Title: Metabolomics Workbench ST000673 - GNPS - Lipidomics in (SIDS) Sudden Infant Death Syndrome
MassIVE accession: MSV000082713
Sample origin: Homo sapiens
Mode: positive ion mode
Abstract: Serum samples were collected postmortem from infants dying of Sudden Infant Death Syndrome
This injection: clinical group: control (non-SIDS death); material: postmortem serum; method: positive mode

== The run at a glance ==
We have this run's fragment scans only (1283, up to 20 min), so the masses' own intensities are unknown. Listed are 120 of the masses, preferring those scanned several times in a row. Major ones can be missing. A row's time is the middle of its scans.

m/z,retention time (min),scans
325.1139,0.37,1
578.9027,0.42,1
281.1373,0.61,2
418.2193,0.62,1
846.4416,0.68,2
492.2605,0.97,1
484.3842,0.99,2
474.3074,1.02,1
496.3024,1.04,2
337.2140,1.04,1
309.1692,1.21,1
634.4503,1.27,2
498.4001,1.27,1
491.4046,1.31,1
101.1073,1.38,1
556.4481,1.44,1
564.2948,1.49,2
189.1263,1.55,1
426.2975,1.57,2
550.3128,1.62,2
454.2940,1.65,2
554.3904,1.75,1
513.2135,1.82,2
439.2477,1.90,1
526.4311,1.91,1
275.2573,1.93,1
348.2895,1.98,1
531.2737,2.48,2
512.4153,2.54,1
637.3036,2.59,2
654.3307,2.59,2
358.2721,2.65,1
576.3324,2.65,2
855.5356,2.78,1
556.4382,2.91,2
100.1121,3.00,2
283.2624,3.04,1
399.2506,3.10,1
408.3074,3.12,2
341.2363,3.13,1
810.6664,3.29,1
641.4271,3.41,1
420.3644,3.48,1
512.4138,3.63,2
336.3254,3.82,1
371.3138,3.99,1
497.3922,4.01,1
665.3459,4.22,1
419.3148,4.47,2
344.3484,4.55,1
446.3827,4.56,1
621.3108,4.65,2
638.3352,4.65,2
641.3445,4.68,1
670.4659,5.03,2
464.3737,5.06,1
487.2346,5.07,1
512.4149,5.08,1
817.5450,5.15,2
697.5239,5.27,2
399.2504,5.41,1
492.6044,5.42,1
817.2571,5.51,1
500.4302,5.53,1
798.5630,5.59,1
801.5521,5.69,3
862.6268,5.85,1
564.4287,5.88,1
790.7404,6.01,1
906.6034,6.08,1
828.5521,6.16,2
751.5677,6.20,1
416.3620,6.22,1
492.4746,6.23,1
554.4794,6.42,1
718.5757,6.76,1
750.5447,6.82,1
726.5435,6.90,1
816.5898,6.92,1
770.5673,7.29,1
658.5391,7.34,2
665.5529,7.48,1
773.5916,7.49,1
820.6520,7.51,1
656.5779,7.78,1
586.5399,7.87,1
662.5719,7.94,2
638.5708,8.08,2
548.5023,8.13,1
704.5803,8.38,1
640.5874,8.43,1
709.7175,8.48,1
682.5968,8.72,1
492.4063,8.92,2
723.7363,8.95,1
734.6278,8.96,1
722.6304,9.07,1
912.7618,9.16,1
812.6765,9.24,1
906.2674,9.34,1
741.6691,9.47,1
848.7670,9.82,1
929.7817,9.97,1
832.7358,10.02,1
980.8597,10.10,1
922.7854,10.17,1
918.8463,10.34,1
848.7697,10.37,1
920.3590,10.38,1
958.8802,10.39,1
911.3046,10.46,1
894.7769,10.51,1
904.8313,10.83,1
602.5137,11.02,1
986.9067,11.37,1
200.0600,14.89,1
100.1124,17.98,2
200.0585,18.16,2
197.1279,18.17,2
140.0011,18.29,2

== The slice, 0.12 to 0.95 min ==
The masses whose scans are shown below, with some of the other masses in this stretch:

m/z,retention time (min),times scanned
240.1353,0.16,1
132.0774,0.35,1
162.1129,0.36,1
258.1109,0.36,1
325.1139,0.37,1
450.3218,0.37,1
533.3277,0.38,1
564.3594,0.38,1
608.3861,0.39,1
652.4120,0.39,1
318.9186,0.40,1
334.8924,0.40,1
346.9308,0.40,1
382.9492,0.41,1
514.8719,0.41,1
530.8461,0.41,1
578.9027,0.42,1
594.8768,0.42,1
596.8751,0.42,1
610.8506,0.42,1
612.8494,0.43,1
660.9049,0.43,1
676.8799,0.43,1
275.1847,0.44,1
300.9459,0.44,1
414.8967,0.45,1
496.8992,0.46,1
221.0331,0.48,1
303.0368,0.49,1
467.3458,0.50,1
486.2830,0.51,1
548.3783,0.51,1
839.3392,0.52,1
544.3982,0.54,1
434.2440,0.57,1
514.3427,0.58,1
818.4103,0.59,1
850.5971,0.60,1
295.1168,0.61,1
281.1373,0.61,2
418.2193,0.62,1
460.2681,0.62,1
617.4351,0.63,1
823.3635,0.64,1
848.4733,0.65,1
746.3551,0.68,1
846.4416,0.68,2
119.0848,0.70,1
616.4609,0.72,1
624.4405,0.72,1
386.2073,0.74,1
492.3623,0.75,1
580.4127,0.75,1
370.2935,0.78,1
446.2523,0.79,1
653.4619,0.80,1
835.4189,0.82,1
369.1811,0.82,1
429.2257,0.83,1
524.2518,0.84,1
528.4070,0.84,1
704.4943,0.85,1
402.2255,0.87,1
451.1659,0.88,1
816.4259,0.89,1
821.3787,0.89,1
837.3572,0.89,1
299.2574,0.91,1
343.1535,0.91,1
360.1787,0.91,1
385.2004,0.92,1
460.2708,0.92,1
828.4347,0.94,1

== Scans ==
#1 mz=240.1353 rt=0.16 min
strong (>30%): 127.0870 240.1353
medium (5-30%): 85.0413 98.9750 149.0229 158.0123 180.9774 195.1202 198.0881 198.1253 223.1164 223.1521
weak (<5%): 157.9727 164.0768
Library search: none. Formula: undetermined. Precursor loses C3H6 to 198.0881. Fragments with one fitting formula: 127.0870 C6H11N2O+.

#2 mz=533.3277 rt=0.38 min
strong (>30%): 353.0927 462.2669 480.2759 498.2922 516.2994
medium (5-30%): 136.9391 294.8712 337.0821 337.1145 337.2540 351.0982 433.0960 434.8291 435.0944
Tentative composition C26H49N2O7S+.

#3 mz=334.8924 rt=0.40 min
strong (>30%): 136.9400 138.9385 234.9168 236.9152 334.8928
Reads as inorganic or metal-containing ion. Estimated probability 0.80.

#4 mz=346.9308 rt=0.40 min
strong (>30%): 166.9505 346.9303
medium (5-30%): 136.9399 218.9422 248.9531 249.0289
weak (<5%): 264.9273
Reads as inorganic or metal-containing ion. Estimated probability 0.80.

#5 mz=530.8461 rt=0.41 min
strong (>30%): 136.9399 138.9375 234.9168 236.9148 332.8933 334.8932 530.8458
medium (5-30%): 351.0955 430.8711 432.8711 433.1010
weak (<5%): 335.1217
Reads as inorganic or metal-containing ion. Estimated probability 0.80.

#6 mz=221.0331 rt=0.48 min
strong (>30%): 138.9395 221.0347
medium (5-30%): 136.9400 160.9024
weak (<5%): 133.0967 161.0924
Reads as inorganic or metal-containing ion. Estimated probability 0.80.

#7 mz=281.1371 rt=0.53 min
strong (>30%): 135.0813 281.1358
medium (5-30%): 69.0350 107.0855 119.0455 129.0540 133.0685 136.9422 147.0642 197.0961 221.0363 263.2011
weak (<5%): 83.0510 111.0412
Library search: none. Formula candidates: C15H21O5+, score 0.22. Fragments with one fitting formula: 107.0855 C8H11+.

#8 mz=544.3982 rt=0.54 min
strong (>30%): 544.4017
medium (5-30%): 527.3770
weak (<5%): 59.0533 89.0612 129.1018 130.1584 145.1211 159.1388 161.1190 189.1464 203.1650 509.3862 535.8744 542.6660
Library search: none. Formula: undetermined. Fragments with one fitting formula: 159.1388 C9H19O2+, 130.1584 C8H20N+.

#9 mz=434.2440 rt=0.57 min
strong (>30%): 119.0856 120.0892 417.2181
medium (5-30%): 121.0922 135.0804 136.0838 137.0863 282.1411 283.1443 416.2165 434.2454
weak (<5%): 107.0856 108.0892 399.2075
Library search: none. Formula candidates: C26H32N3O3+, score 0.89. The first would be C26H31N3O3 as [M+H]+. Under C26H32N3O3+: peaks explained: 417.2181 C26H29N2O3+, 283.1443 C17H19N2O2+, 135.0804 C9H11O+, 119.0856 C9H11+, 107.0856 C8H11+. Precursor loses NH3 to 417.2181.

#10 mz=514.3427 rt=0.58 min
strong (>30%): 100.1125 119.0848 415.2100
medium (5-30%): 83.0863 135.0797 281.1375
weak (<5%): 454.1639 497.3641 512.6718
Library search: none. Formula: undetermined. Fragments with one fitting formula: 119.0848 C9H11+, 100.1125 C6H14N+, 83.0863 C6H11+.

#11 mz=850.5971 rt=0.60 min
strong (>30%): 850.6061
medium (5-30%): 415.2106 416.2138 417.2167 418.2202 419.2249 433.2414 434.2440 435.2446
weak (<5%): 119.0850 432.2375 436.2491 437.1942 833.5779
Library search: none. Formula: undetermined. Fragments with one fitting formula: 119.0850 C9H11+.

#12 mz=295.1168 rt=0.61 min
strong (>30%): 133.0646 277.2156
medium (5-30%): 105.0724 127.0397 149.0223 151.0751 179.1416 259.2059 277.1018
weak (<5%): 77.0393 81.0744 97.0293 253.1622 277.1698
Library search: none. Formula: undetermined. Precursor loses C6H10O5 to 133.0646. Fragments with one fitting formula: 127.0397 C6H7O3+.

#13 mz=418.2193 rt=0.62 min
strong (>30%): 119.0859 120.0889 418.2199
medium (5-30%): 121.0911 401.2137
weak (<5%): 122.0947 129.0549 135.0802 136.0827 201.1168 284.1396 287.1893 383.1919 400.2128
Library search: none. Formula: undetermined. Fragments with one fitting formula: 129.0549 C6H9O3+, 119.0859 C9H11+.

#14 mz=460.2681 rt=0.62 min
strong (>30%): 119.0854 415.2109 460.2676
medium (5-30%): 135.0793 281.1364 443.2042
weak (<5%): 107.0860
Tentative composition C26H38NO6+. Estimated probability 0.59.
Peak assignments:
460.2676 C26H38NO6+ precursor
415.2109 C24H31O6+
119.0854 C9H11+

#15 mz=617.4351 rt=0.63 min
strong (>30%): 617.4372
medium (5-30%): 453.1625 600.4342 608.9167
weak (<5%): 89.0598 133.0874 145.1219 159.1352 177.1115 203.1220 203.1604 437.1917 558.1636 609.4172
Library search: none. Formula: undetermined. Fragments with one fitting formula: 89.0598 C4H9O2+.

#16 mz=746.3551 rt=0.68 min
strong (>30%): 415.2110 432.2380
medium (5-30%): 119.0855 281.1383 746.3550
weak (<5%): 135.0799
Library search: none. Formula candidates: C42H52NO11+, score 0.12. Fragments with one fitting formula: 119.0855 C9H11+.

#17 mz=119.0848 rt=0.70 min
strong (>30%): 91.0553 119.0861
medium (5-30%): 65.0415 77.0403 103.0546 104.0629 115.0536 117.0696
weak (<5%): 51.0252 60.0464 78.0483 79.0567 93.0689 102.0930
Tentative composition C9H11+. May be an in-source fragment.

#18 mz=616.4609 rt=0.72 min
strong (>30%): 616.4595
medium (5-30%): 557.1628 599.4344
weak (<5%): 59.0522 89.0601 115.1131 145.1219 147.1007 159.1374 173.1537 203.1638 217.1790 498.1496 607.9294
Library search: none. Formula: undetermined. Precursor loses NH3 to 599.4344. Fragments with one fitting formula: 173.1537 C10H21O2+, 89.0601 C4H9O2+.

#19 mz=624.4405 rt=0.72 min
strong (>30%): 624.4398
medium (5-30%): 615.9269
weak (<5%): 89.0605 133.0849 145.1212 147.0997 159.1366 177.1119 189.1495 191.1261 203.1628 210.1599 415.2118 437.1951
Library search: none. Formula: undetermined. Fragments with one fitting formula: 89.0605 C4H9O2+.

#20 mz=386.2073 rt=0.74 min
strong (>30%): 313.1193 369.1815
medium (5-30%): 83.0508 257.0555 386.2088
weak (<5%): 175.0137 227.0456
Tentative composition C19H33NO5P+. Estimated probability 0.57.
Peak assignments:
386.2088 C19H33NO5P+ precursor
369.1815 C19H30O5P+
313.1193 C15H22O5P+

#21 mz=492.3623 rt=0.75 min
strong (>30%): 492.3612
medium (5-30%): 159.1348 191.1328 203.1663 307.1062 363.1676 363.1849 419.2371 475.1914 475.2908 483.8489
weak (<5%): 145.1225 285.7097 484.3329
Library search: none. Formula: undetermined. Fragments with one fitting formula: 145.1225 C8H17O2+.

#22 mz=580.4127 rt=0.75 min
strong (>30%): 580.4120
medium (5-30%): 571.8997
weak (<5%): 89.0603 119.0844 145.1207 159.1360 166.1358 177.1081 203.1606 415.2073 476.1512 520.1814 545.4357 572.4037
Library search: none. Formula: undetermined. Fragments with one fitting formula: 89.0603 C4H9O2+.

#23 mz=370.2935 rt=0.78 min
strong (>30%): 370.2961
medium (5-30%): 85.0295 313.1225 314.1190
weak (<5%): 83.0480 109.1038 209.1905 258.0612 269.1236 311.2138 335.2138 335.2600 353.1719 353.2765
Tentative composition C21H40NO4+. This spectrum alone may not be enough to confirm it.

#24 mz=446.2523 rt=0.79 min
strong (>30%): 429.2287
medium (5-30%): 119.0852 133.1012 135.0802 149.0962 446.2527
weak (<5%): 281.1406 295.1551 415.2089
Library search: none. Formula candidates: C25H36NO6+, score 0.81. The first would be C25H32O6 as [M+NH4]+. Under C25H36NO6+: assigned product ions: 429.2287 C25H33O6+, 149.0962 C10H13O+, 135.0802 C9H11O+, 133.1012 C10H13+, 119.0852 C9H11+.

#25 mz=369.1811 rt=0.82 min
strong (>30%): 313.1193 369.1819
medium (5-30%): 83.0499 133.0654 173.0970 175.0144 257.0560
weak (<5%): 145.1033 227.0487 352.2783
Tentative composition C21H25N2O4+. Estimated probability 0.73.
Peak assignments:
369.1819 C21H25N2O4+ precursor
313.1193 C17H17N2O4+
257.0560 C13H9N2O4+
173.0970 C12H13O+
133.0654 C9H9O+
83.0499 C5H7O+

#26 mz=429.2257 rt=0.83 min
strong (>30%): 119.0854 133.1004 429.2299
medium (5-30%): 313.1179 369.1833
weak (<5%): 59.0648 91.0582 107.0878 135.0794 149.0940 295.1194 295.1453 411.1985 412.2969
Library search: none. Formula: undetermined. Fragments with one fitting formula: 133.1004 C10H13+, 119.0854 C9H11+.

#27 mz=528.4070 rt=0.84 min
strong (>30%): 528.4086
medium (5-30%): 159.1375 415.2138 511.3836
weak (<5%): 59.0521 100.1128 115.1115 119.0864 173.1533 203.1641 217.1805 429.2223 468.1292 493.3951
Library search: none. Formula candidates: C30H58NO4S+, score 0.76. Under C30H58NO4S+: assigned ions: 511.3836 C30H55O4S+, 217.1805 C12H25O3+, 203.1641 C11H23O3+, 173.1533 C10H21O2+, 159.1375 C9H19O2+, 119.0864 C9H11+, 115.1115 C7H15O+.

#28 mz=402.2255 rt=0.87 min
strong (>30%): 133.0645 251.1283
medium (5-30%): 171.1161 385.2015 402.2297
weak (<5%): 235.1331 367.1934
Tentative composition C23H32NO5+. Estimated probability 0.67.
Peak assignments:
402.2297 C23H32NO5+ precursor
385.2015 C23H29O5+
251.1283 C14H19O4+
171.1161 C13H15+
133.0645 C9H9O+

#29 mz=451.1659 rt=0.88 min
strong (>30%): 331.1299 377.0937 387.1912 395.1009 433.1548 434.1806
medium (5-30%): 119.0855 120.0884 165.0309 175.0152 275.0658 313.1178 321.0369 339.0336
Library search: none. Formula: undetermined. Precursor loses H2O to 433.1548. Fragments with one fitting formula: 119.0855 C9H11+.

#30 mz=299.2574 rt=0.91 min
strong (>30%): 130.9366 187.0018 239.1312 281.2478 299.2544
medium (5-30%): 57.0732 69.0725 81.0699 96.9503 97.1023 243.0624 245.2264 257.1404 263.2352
The ion is C18H35O3+. Another ion of the same compound would help confirm this.

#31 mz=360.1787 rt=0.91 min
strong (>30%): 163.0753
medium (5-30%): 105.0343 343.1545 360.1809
Tentatively Di(propylene glycol) dibenzoate, CC(COCC(C)OC(=O)c1ccccc1)OC(=O)c1ccccc1 or a related isomer (C20H22O5, [M+NH4]+). Estimated probability 0.58.
Peak assignments:
360.1809 C20H26NO5+ precursor
343.1545 C20H23O5+
163.0753 C10H11O2+
105.0343 C7H5O+
Candidates for C20H22O5 [M+NH4]+, with the chance of each:
Di(propylene glycol) dibenzoate, CC(COCC(C)OC(=O)c1ccccc1)OC(=O)c1ccccc1 (40%)
3-(3-benzoyloxypropoxy)propyl benzoate, O=C(OCCCOCCCOC(=O)c1ccccc1)c1ccccc1 (8%)
2-(2-benzoyloxypropoxy)propyl benzoate, CC(COC(=O)c1ccccc1)OCC(C)OC(=O)c1ccccc1 (4%)
2-(1-benzoyloxypropan-2-yloxy)propyl benzoate, CC(COC(=O)c1ccccc1)OC(C)COC(=O)c1ccccc1 (3%)
something else (45%)

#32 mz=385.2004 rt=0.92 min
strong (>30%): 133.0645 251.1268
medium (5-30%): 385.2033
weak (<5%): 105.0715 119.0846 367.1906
Likely formula C23H28O5 ([M+H]+, ion C23H29O5+). Estimated probability 0.86.
Peak assignments:
385.2033 C23H29O5+ precursor
251.1268 C14H19O4+
133.0645 C9H9O+

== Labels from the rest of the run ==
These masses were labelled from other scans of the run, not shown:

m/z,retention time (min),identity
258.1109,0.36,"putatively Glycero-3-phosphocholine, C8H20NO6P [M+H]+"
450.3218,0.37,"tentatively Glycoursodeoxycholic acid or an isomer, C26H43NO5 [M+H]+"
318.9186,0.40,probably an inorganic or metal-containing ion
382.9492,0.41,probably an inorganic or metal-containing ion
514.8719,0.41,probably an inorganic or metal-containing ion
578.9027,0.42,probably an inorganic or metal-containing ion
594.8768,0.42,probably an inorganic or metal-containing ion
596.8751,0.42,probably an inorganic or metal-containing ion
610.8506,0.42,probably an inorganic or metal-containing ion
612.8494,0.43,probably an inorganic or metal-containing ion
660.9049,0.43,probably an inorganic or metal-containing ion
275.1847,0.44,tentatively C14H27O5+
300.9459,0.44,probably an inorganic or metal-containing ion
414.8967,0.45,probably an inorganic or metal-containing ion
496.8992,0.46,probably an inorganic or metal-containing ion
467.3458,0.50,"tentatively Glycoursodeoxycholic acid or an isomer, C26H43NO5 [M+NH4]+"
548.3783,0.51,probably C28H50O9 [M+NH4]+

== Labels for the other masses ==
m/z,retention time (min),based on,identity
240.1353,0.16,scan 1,unknown
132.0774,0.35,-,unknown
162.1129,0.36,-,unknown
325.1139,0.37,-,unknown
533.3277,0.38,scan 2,tentatively C26H49N2O7S+
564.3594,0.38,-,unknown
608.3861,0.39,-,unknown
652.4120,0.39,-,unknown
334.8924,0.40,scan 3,probably an inorganic or metal-containing ion
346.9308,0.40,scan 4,probably an inorganic or metal-containing ion
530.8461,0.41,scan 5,probably an inorganic or metal-containing ion
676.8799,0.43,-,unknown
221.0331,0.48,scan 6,probably an inorganic or metal-containing ion
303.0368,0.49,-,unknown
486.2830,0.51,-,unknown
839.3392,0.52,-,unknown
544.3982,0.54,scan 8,unknown
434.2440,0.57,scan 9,unknown
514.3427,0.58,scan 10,unknown
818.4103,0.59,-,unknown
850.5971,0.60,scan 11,unknown
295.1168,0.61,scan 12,unknown
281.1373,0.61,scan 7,unknown
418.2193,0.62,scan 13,unknown
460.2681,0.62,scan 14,tentatively C26H38NO6+
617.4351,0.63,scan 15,unknown
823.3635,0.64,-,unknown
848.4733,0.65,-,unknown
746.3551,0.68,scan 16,unknown
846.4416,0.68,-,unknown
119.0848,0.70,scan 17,tentatively C9H11+
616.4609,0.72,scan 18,unknown
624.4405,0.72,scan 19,unknown
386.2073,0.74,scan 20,tentatively C19H33NO5P+
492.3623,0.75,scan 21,unknown
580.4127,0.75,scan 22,unknown
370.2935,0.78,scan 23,tentatively C21H40NO4+
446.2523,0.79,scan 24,unknown
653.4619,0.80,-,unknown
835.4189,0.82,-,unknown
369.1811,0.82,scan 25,tentatively C21H25N2O4+
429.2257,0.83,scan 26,unknown
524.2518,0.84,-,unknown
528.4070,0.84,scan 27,unknown
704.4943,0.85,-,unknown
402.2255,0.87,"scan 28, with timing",probably [M+NH4]+ of the molecule that gives 385.2004 (C23H28O5)
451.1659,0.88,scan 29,unknown
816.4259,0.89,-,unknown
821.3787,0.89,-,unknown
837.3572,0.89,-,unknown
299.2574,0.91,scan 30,probably C18H35O3+
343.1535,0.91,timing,"probably [M+H]+ of the molecule that gives 360.1787 (tentatively Di(propylene glycol) dibenzoate or an isomer), usually a lab contaminant"
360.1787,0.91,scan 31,"tentatively Di(propylene glycol) dibenzoate or an isomer, C20H22O5 [M+NH4]+, usually a lab contaminant"
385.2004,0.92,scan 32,probably C23H28O5 [M+H]+
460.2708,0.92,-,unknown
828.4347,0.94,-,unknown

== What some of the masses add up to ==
- At 0.91 min, 2 masses probably come from one molecule, tentatively Di(propylene glycol) dibenzoate or an isomer (C20H22O5), usually a lab contaminant: 360.1787 [M+NH4]+ and 343.1535 [M+H]+.
- At 0.92 min, 2 masses probably come from one molecule, C23H28O5: 385.2004 [M+H]+ and 402.2255 [M+NH4]+.